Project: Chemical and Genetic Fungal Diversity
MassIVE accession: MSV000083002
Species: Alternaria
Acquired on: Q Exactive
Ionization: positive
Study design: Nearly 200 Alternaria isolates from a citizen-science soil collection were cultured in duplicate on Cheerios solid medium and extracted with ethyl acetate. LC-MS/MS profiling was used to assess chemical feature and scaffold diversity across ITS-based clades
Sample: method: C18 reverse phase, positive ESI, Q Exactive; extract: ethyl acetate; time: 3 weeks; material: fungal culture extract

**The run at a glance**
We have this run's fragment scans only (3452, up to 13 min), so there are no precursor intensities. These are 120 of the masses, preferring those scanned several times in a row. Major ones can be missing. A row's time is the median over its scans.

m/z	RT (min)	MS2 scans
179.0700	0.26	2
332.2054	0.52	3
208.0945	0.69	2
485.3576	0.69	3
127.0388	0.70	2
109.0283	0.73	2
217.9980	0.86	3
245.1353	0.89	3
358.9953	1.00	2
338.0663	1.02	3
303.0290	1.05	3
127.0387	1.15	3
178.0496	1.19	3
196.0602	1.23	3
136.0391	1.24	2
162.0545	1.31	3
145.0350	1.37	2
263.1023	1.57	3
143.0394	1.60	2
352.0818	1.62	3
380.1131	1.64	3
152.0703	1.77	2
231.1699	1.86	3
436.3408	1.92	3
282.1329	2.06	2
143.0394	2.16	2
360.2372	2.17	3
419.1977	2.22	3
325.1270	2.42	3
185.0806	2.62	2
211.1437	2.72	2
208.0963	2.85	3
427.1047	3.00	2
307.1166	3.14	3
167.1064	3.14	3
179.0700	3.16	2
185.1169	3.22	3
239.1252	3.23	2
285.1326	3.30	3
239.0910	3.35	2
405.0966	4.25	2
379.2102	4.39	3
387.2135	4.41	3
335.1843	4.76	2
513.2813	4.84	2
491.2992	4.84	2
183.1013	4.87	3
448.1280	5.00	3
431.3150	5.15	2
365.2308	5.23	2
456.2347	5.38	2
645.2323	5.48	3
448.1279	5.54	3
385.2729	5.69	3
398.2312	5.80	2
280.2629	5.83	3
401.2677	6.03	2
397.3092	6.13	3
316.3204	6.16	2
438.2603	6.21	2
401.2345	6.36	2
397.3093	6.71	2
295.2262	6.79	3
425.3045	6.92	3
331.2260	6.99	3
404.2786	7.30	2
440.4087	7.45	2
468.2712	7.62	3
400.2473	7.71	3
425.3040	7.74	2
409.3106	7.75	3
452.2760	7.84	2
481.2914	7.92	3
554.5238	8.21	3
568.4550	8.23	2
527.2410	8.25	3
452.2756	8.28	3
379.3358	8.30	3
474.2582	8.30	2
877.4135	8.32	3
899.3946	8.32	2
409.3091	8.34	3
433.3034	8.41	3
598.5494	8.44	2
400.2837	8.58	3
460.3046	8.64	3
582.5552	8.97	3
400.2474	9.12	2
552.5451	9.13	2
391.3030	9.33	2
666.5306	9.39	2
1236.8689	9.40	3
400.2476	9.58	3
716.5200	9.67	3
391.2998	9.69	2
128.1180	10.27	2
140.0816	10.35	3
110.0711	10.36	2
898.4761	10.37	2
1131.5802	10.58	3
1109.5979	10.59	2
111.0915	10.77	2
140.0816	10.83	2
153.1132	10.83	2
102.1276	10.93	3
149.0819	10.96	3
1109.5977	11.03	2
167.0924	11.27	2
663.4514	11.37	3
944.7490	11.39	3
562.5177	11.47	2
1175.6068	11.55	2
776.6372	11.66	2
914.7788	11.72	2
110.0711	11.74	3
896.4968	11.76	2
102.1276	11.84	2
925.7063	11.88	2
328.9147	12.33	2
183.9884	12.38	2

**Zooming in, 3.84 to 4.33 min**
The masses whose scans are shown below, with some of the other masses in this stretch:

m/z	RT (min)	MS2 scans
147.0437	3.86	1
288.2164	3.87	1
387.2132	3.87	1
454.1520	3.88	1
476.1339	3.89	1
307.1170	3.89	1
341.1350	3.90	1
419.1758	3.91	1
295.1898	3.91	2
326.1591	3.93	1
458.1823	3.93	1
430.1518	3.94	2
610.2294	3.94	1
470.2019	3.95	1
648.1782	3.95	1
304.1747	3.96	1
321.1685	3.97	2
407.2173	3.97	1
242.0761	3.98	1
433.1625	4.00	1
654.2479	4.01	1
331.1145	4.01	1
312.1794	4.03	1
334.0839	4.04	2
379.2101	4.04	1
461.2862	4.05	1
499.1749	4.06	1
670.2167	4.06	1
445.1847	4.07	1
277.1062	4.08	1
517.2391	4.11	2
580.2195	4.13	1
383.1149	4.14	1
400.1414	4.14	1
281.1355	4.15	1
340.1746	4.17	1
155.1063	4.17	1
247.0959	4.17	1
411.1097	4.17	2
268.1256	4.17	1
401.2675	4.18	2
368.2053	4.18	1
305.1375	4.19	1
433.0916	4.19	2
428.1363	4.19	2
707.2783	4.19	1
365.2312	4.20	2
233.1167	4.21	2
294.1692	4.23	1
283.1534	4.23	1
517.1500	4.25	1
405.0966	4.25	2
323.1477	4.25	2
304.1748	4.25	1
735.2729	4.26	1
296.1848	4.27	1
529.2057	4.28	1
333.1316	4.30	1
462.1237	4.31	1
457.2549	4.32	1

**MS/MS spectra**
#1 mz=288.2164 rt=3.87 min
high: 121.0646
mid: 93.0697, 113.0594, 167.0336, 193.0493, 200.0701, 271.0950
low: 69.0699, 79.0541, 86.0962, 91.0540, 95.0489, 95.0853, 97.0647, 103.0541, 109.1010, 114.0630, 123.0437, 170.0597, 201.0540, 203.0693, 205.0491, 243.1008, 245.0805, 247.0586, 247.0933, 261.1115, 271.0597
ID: Best ion formula, uncertain: C15H30NO4+.
Peak assignments: m/z 123.0437 C7H7O2+; m/z 121.0646 C8H9O+; m/z 113.0594 C6H9O2+; m/z 103.0541 C8H7+; m/z 97.0647 C6H9O+; m/z 95.0853 C7H11+; m/z 93.0697 C7H9+; m/z 91.0540 C7H7+; m/z 69.0699 C5H9+

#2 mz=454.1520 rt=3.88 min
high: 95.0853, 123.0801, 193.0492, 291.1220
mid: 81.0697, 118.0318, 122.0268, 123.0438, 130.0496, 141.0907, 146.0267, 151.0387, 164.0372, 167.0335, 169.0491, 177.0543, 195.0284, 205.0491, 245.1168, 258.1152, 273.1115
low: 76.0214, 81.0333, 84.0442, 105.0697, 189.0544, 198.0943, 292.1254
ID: C21H28NO8S+; most likely C21H27NO8S as [M+H]+. No structure assigned. Likely class: Carboxylic acids and derivatives.
Peak assignments: m/z 291.1220 C16H19O5+; m/z 273.1115 C16H17O4+; m/z 258.1152 C12H20NO3S+; m/z 245.1168 C15H17O3+; m/z 205.0491 C11H9O4+; m/z 198.0943 C10H16NOS+; m/z 195.0284 C9H7O5+; m/z 193.0492 C10H9O4+; m/z 189.0544 C11H9O3+; m/z 177.0543 C10H9O3+; m/z 169.0491 C8H9O4+; m/z 167.0335 C8H7O4+; m/z 164.0372 C5H10NO3S+; m/z 151.0387 C8H7O3+; m/z 146.0267 C5H8NO2S+; m/z 141.0907 C8H13O2+; m/z 130.0496 C5H8NO3+; m/z 123.0801 C8H11O+; m/z 123.0438 C7H7O2+; m/z 122.0268 C3H8NO2S+; m/z 118.0318 C4H8NOS+; m/z 105.0697 C8H9+; m/z 95.0853 C7H11+; m/z 84.0442 C4H6NO+; m/z 81.0697 C6H9+; m/z 81.0333 C5H5O+; m/z 76.0214 C2H6NS+
Candidates for C21H27NO8S [M+H]+, with the chance of each: CC(=O)NC(CSC1CCCC(C)OC(=O)Cc2cc(O)cc(O)c2C(=O)C1)C(=O)O (in silico) 0.20; not listed 0.80

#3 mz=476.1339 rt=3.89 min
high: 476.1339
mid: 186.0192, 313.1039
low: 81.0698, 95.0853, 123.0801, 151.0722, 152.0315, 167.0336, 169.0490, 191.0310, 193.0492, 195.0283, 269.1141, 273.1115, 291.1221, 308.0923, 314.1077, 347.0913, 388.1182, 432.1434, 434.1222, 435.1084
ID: Appears at about the same time as scan 2, and the two masses fit one molecule, C21H27NO8S, as [M+H]+ there and [M+Na]+ here. The ion is then C21H27NNaO8S+.
Peak assignments: m/z 476.1339 C21H27NNaO8S+ precursor; m/z 434.1222 C19H25NNaO7S+ (loss of C2H2O); m/z 432.1434 C20H27NNaO6S+ (loss of CO2); m/z 388.1182 C18H23NNaO5S+ (loss of C3H4O3); m/z 347.0913 C16H20NaO5S+; m/z 313.1039 C16H18NaO5+; m/z 269.1141 C15H18NaO3+; m/z 191.0310 C8H8NaO4+; m/z 152.0315 C5H7NNaO3+; m/z 123.0801 C8H11O+; m/z 95.0853 C7H11+; m/z 81.0698 C6H9+
Candidates for C21H27NO8S [M+Na]+, with the chance of each: CC(=O)NC(CSC1CCCC(C)OC(=O)Cc2cc(O)cc(O)c2C(=O)C1)C(=O)O (in silico) 0.16; not listed 0.84

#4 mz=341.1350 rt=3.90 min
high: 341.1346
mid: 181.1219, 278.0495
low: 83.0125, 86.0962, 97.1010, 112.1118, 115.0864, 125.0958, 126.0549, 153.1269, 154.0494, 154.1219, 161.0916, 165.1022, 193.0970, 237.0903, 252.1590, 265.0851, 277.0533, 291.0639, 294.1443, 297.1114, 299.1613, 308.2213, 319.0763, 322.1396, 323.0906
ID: Losses from the precursor: C6H8O6 to 165.1022. Low-mass fragments fit 165.1022 C9H13N2O+, 161.0916 C6H13N2O3+, 154.1219 C9H16NO+, 154.0494 C7H8NO3+, 153.1269 C10H17O+, 126.0549 C6H8NO2+, 125.0958 C8H13O+, 115.0864 C5H11N2O+, 112.1118 C7H14N+, 97.1010 C7H13+, 86.0962 C5H12N+, 83.0125 C4H3O2+. No formula scored well. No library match.

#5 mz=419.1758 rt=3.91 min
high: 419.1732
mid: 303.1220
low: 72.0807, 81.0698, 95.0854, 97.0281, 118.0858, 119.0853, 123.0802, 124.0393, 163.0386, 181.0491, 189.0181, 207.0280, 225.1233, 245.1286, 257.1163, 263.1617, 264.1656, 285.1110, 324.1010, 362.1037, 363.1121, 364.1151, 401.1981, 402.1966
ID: Low-mass fragments fit 124.0393 C6H6NO2+, 123.0802 C8H11O+, 119.0853 C9H11+, 118.0858 C5H12NO2+, 95.0854 C7H11+, 81.0698 C6H9+, 72.0807 C4H10N+. No formula scored well. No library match.

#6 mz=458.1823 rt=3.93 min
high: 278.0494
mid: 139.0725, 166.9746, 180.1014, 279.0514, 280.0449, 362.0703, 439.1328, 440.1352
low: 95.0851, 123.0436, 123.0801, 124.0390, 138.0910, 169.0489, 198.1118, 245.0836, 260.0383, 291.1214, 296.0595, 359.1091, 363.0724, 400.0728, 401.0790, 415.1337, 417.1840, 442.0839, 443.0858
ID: Best ion formula, uncertain: C21H32NO8S+. A better scan would help confirm this.

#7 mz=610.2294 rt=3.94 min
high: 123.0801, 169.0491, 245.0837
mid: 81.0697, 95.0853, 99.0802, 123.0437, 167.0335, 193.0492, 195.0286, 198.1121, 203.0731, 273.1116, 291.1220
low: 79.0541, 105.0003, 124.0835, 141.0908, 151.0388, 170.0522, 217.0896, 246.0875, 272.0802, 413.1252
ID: Low-mass fragments fit 169.0491 C8H9O4+, 123.0801 C8H11O+, 123.0437 C7H7O2+, 99.0802 C6H11O+, 95.0853 C7H11+, 81.0697 C6H9+. Ranked ion formulas (unconfirmed): C29H40NO11S+ 0.29; C23H41NNaO16+ 0.15. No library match.

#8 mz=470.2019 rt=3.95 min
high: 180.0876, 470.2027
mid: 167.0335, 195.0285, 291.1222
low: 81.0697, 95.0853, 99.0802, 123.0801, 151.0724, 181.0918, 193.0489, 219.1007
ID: Low-mass fragments fit 123.0801 C8H11O+, 81.0697 C6H9+. No formula scored well. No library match.

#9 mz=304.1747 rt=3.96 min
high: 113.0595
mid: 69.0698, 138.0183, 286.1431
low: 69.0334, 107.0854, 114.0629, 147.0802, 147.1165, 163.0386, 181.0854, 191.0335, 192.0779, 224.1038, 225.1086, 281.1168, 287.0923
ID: Best ion formula, uncertain: C14H26NO6+. Likely class: Carboxylic acids and derivatives.
Peak assignments: m/z 163.0386 C9H7O3+; m/z 147.1165 C11H15+; m/z 147.0802 C10H11O+; m/z 138.0183 C6H4NO3+; m/z 113.0595 C6H9O2+; m/z 69.0698 C5H9+

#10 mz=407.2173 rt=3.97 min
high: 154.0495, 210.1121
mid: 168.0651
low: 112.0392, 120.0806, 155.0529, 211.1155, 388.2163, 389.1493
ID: Low-mass fragments fit 168.0651 C8H10NO3+, 154.0495 C7H8NO3+, 120.0806 C8H10N+, 112.0392 C5H6NO2+. Ranked ion formulas (unconfirmed): C21H31N2O6+ 0.13. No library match.

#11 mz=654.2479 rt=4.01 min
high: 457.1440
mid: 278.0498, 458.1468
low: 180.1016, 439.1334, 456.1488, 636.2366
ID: Best formula C31H33F2N7O7 as [M+H]+; not identified further.
Peak assignments: m/z 636.2366 C31H32F2N7O6+ (loss of H2O); m/z 278.0498 C13H8F2N2O3+•; m/z 180.1016 C10H14NO2+

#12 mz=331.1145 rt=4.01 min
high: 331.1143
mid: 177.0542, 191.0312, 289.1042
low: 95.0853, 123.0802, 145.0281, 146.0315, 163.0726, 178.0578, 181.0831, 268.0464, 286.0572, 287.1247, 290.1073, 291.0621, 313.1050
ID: The ion is C16H20NaO6+.
Peak assignments: m/z 331.1143 C16H20NaO6+ precursor; m/z 289.1042 C14H18NaO5+ (loss of C2H2O); m/z 287.1247 C15H20NaO4+ (loss of CO2); m/z 191.0312 C8H8NaO4+; m/z 181.0831 C8H14NaO3+; m/z 177.0542 C10H9O3+; m/z 163.0726 C8H12NaO2+; m/z 145.0281 C9H5O2+; m/z 123.0802 C8H11O+; m/z 95.0853 C7H11+

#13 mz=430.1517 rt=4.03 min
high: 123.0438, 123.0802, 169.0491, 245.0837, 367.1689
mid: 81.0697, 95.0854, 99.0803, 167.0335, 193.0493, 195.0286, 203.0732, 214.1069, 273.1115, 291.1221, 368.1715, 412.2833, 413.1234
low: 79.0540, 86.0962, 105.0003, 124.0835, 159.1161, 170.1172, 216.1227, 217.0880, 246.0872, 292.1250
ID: The ion is C19H28NO8S+. Likely class: Macrolides and analogues.
Peak assignments: m/z 291.1221 C16H19O5+; m/z 273.1115 C16H17O4+; m/z 245.0837 C11H17O4S+; m/z 216.1227 C10H18NO4+; m/z 214.1069 C10H16NO4+; m/z 203.0732 C9H15O3S+; m/z 195.0286 C9H7O5+; m/z 193.0493 C10H9O4+; m/z 170.1172 C9H16NO2+; m/z 169.0491 C8H9O4+; m/z 167.0335 C8H7O4+; m/z 159.1161 C12H15+; m/z 123.0802 C8H11O+; m/z 123.0438 C7H7O2+; m/z 105.0003 C3H5O2S+; m/z 99.0803 C6H11O+; m/z 95.0854 C7H11+; m/z 81.0697 C6H9+; m/z 79.0540 C6H7+

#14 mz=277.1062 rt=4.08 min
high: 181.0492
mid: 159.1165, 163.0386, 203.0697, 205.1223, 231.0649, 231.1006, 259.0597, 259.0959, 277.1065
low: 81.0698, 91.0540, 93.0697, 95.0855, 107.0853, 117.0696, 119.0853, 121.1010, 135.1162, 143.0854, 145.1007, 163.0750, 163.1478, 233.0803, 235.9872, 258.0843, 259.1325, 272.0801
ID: The ion is C15H17O5+.
Peak assignments: m/z 277.1065 C15H17O5+ precursor; m/z 259.0959 C15H15O4+ (loss of H2O); m/z 233.0803 C13H13O4+ (loss of C2H4O); m/z 231.1006 C14H15O3+ (loss of CH2O2); m/z 231.0649 C13H11O4+ (loss of C2H6O); m/z 205.1223 C13H17O2+ (loss of C2O3); m/z 203.0697 C12H11O3+ (loss of C3H6O2); m/z 181.0492 C9H9O4+ (loss of C6H8O); m/z 163.0750 C10H11O2+; m/z 163.0386 C9H7O3+; m/z 159.1165 C12H15+; m/z 145.1007 C11H13+; m/z 143.0854 C11H11+; m/z 119.0853 C9H11+; m/z 117.0696 C9H9+; m/z 107.0853 C8H11+; m/z 95.0855 C7H11+; m/z 93.0697 C7H9+; m/z 91.0540 C7H7+; m/z 81.0698 C6H9+

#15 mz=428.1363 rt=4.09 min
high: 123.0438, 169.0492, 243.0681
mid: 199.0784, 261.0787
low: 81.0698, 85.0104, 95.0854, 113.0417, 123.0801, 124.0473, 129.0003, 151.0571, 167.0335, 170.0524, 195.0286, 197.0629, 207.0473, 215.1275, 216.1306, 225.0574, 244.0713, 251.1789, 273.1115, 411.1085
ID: C19H26NO8S+; most likely C19H22O8S as [M+NH4]+. No structure assigned.
Peak assignments: m/z 261.0787 C11H17O5S+; m/z 243.0681 C11H15O4S+; m/z 225.0574 C11H13O3S+; m/z 215.1275 C11H19O4+; m/z 199.0784 C10H15O2S+; m/z 195.0286 C9H7O5+; m/z 169.0492 C8H9O4+; m/z 167.0335 C8H7O4+; m/z 129.0003 C5H5O2S+; m/z 123.0801 C8H11O+; m/z 123.0438 C7H7O2+; m/z 113.0417 C6H9S+; m/z 95.0854 C7H11+; m/z 81.0698 C6H9+
Candidates for C19H22O8S [M+NH4]+, with the chance of each: Cyclothiocurvularin A, CC1CCCC2SCC(O)(C(=O)O)C2C(=O)c2c(O)cc(O)cc2CC(=O)O1 0.09; CC1CCCC(SCC(=O)C(=O)O)CC(=O)c2c(O)cc(O)cc2CC(=O)O1 (in silico) 0.04; not listed 0.87

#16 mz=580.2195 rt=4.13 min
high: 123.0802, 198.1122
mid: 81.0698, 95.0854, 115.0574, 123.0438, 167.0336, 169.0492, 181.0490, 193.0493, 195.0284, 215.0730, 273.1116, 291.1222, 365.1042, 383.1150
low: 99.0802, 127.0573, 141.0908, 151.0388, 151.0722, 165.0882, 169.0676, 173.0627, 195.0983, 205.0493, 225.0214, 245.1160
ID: Low-mass fragments fit 169.0492 C8H9O4+, 141.0908 C8H13O2+, 123.0802 C8H11O+, 123.0438 C7H7O2+, 99.0802 C6H11O+, 95.0854 C7H11+, 81.0698 C6H9+. Ranked ion formulas (unconfirmed): C22H39NNaO15+ 0.47; C28H38NO10S+ 0.09. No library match.

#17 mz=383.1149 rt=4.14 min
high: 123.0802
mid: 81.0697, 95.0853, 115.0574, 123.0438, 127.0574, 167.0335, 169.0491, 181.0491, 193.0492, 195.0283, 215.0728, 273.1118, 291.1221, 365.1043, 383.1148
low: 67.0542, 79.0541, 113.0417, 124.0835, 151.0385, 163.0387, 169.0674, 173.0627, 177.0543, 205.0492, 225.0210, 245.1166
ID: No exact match. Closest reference: Sumalarin C, CC1CCCC(SCC(O)C(=O)O)CC(=O)c2c(O)cc(O)cc2CC(=O)O1 ([M+H]+ 413.1265), shifted by -30.0106 (-CH2O). Ion C18H23O7S+, neutral C18H22O7S. The formula is firmer than the structure.
Peak assignments: m/z 383.1148 C18H23O7S+ precursor; m/z 291.1221 C16H19O5+ (loss of C2H4O2S); m/z 273.1118 C16H17O4+; m/z 245.1166 C15H17O3+; m/z 215.0728 C10H15O3S+; m/z 205.0492 C11H9O4+; m/z 195.0283 C9H7O5+; m/z 193.0492 C10H9O4+; m/z 181.0491 C9H9O4+; m/z 177.0543 C10H9O3+; m/z 173.0627 C8H13O2S+; m/z 169.0491 C8H9O4+; m/z 167.0335 C8H7O4+; m/z 163.0387 C9H7O3+; m/z 151.0385 C8H7O3+; m/z 123.0802 C8H11O+; m/z 123.0438 C7H7O2+; m/z 95.0853 C7H11+; m/z 81.0697 C6H9+; m/z 79.0541 C6H7+

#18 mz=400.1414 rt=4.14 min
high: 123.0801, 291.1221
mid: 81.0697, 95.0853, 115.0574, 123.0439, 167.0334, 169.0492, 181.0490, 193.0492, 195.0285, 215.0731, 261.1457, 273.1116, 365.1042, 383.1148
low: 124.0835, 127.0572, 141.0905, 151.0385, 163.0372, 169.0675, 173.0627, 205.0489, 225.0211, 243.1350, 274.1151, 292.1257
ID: Elutes with scan 17, and the two masses fit one molecule, C18H22O7S, as [M+H]+ there and [M+NH4]+ here. So this ion is probably C18H26NO7S+.
Peak assignments: m/z 383.1148 C18H23O7S+ (loss of NH3); m/z 365.1042 C18H21O6S+ (loss of H2O + NH3); m/z 291.1221 C16H19O5+; m/z 273.1116 C16H17O4+; m/z 225.0211 C10H9O4S+; m/z 215.0731 C10H15O3S+; m/z 205.0489 C11H9O4+; m/z 195.0285 C9H7O5+; m/z 193.0492 C10H9O4+; m/z 181.0490 C9H9O4+; m/z 173.0627 C8H13O2S+; m/z 169.0675 C9H13OS+; m/z 169.0492 C8H9O4+; m/z 167.0334 C8H7O4+; m/z 151.0385 C8H7O3+; m/z 141.0905 C8H13O2+; m/z 127.0572 C7H11S+; m/z 123.0801 C8H11O+; m/z 123.0439 C7H7O2+; m/z 115.0574 C6H11S+; m/z 95.0853 C7H11+; m/z 81.0697 C6H9+
Candidates for C18H22O7S [M+NH4]+, with the chance of each: CC1CCCC(SCC(=O)O)CC(=O)c2c(O)cc(O)cc2CC(=O)O1 (in silico) 0.16; not listed 0.84

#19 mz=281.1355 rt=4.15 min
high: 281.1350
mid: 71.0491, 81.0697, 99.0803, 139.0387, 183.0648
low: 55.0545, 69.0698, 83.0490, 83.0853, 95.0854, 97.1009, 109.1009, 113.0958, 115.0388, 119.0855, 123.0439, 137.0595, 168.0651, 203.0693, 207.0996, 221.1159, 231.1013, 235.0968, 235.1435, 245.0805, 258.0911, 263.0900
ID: The ion is C13H22NaO5+. This ion alone may not settle the call.
Peak assignments: m/z 281.1350 C13H22NaO5+ precursor; m/z 221.1159 C13H17O3+; m/z 207.0996 C10H16NaO3+ (loss of C3H6O2); m/z 183.0648 C9H11O4+; m/z 139.0387 C7H7O3+; m/z 137.0595 C8H9O2+; m/z 123.0439 C7H7O2+; m/z 119.0855 C9H11+; m/z 115.0388 C5H7O3+; m/z 113.0958 C7H13O+; m/z 109.1009 C8H13+; m/z 99.0803 C6H11O+; m/z 97.1009 C7H13+; m/z 95.0854 C7H11+; m/z 83.0853 C6H11+; m/z 83.0490 C5H7O+; m/z 81.0697 C6H9+; m/z 71.0491 C4H7O+; m/z 69.0698 C5H9+; m/z 55.0545 C4H7+

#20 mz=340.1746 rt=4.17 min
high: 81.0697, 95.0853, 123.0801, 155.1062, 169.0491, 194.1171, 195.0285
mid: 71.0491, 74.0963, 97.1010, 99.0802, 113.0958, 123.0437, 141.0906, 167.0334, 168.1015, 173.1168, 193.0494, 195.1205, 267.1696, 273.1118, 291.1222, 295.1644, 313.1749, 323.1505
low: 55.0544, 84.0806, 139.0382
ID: The ion is C17H26NO6+.
Peak assignments: m/z 291.1222 C16H19O5+; m/z 273.1118 C16H17O4+; m/z 195.0285 C9H7O5+; m/z 194.1171 C11H16NO2+; m/z 193.0494 C10H9O4+; m/z 173.1168 C9H17O3+; m/z 169.0491 C8H9O4+; m/z 168.1015 C9H14NO2+; m/z 167.0334 C8H7O4+; m/z 155.1062 C9H15O2+; m/z 141.0906 C8H13O2+; m/z 139.0382 C7H7O3+; m/z 123.0801 C8H11O+; m/z 123.0437 C7H7O2+; m/z 113.0958 C7H13O+; m/z 99.0802 C6H11O+; m/z 97.1010 C7H13+; m/z 95.0853 C7H11+; m/z 81.0697 C6H9+; m/z 71.0491 C4H7O+; m/z 55.0544 C4H7+

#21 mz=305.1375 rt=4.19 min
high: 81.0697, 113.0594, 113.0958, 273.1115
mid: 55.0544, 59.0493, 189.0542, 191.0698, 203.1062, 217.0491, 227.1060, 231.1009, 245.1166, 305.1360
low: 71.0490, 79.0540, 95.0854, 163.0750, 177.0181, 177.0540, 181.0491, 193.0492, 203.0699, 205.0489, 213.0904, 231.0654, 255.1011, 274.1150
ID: The ion is C17H21O5+. Possibly formed in the source.
Peak assignments: m/z 305.1360 C17H21O5+ precursor; m/z 273.1115 C16H17O4+ (loss of CH4O); m/z 255.1011 C16H15O3+; m/z 245.1166 C15H17O3+ (loss of C2H4O2); m/z 231.1009 C14H15O3+ (loss of C3H6O2); m/z 231.0654 C13H11O4+ (loss of C4H10O); m/z 227.1060 C15H15O2+ (loss of C2H6O3); m/z 217.0491 C12H9O4+ (loss of C5H12O); m/z 213.0904 C14H13O2+ (loss of C3H8O3); m/z 205.0489 C11H9O4+; m/z 203.1062 C13H15O2+; m/z 203.0699 C12H11O3+; m/z 193.0492 C10H9O4+; m/z 191.0698 C11H11O3+; m/z 189.0542 C11H9O3+; m/z 181.0491 C9H9O4+; m/z 177.0540 C10H9O3+; m/z 177.0181 C9H5O4+; m/z 163.0750 C10H11O2+; m/z 113.0958 C7H13O+; m/z 113.0594 C6H9O2+; m/z 95.0854 C7H11+; m/z 81.0697 C6H9+; m/z 79.0540 C6H7+; m/z 71.0490 C4H7O+; m/z 59.0493 C3H7O+; m/z 55.0544 C4H7+

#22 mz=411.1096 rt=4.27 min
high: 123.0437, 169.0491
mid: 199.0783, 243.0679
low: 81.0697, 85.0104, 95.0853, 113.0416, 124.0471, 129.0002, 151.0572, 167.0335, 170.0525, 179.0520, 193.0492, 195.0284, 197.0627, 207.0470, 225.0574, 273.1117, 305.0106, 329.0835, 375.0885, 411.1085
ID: Comes out with scan 15, and together they fit one molecule, C19H22O8S, as [M+NH4]+ there and [M+H]+ here. The ion is then C19H23O8S+.
Peak assignments: m/z 411.1085 C19H23O8S+ precursor; m/z 375.0885 C19H19O6S+ (loss of 2 H2O); m/z 329.0835 C18H17O4S+; m/z 273.1117 C16H17O4+; m/z 243.0679 C11H15O4S+; m/z 225.0574 C11H13O3S+; m/z 199.0783 C10H15O2S+; m/z 195.0284 C9H7O5+; m/z 193.0492 C10H9O4+; m/z 169.0491 C8H9O4+; m/z 167.0335 C8H7O4+; m/z 151.0572 C9H11S+; m/z 129.0002 C5H5O2S+; m/z 123.0437 C7H7O2+; m/z 113.0416 C6H9S+; m/z 85.0104 C4H5S+; m/z 81.0697 C6H9+
Candidates for C19H22O8S [M+H]+, with the chance of each: Cyclothiocurvularin A, CC1CCCC2SCC(O)(C(=O)O)C2C(=O)c2c(O)cc(O)cc2CC(=O)O1 0.31; not listed 0.69

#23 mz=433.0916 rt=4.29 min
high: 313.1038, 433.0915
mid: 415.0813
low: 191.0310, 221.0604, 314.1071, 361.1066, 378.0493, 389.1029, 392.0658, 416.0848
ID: This mass peaks at the same time as that of scan 15, and together they fit one molecule, C19H22O8S, as [M+NH4]+ there and [M+Na]+ here. The ion is then C19H22NaO8S+.
Peak assignments: m/z 433.0915 C19H22NaO8S+ precursor; m/z 415.0813 C19H20NaO7S+ (loss of H2O); m/z 389.1029 C18H22NaO6S+ (loss of CO2); m/z 361.1066 C17H22NaO5S+ (loss of C2O3); m/z 313.1038 C16H18NaO5+; m/z 221.0604 C10H14NaO2S+; m/z 191.0310 C8H8NaO4+
Candidates for C19H22O8S [M+Na]+, with the chance of each: CC1CCCC(SCC(=O)C(=O)O)CC(=O)c2c(O)cc(O)cc2CC(=O)O1 (in silico) 0.16; Cyclothiocurvularin A, CC1CCCC2SCC(O)(C(=O)O)C2C(=O)c2c(O)cc(O)cc2CC(=O)O1 0.04; not listed 0.80

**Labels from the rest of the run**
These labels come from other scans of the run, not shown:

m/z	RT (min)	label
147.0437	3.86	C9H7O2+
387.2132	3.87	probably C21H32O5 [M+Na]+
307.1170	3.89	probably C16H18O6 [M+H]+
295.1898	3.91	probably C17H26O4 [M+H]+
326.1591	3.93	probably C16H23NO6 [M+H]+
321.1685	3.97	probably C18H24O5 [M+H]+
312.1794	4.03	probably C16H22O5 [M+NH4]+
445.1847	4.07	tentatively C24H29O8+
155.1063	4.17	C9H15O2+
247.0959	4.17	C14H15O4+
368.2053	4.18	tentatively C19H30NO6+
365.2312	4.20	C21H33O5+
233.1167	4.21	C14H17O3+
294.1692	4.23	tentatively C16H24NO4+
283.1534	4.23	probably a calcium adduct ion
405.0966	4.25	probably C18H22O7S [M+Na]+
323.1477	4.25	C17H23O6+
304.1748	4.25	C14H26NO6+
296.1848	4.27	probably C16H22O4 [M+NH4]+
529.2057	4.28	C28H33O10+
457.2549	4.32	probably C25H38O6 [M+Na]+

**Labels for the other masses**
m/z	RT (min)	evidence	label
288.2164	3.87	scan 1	tentatively C15H30NO4+
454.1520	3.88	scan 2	probably C21H27NO8S [M+H]+
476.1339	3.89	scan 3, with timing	probably [M+Na]+ of the molecule that gives 454.1520 (C21H27NO8S)
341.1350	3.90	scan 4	unknown
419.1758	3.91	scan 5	unknown
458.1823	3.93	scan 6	tentatively C21H32NO8S+
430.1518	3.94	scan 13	C19H28NO8S+
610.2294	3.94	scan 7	unknown
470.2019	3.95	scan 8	unknown
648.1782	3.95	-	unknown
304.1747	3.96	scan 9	tentatively C14H26NO6+
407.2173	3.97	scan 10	unknown
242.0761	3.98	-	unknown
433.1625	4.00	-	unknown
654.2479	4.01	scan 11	probably C31H33F2N7O7 [M+H]+
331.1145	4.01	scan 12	C16H20NaO6+
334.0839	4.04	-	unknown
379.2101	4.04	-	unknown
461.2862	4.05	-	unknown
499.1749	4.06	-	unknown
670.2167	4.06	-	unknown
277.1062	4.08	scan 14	C15H17O5+
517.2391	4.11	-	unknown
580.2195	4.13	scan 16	unknown
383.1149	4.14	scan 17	probably C18H22O7S [M+H]+
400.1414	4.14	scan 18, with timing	probably [M+NH4]+ of the molecule that gives 383.1149 (C18H22O7S)
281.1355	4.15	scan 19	probably C13H22NaO5+
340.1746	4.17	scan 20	C17H26NO6+
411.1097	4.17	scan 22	probably C19H22O8S [M+H]+
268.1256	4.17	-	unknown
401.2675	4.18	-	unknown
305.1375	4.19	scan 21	C17H21O5+
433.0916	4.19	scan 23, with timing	probably [M+Na]+ of the molecule that gives 411.1097 (C19H22O8S)
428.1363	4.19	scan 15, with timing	probably [M+NH4]+ of the molecule that gives 411.1097 (C19H22O8S)
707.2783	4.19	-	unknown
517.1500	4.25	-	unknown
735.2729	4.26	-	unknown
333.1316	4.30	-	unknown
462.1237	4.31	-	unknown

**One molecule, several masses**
- At 3.88 min, 2 masses probably come from one molecule, C21H27NO8S: 454.1520 [M+H]+ and 476.1339 [M+Na]+.
- At 4.14 min, 2 masses probably come from one molecule, C18H22O7S: 383.1149 [M+H]+ and 400.1414 [M+NH4]+.
- At 4.17 min, 3 masses probably come from one molecule, C19H22O8S: 411.1097 [M+H]+, 433.0916 [M+Na]+ and 428.1363 [M+NH4]+.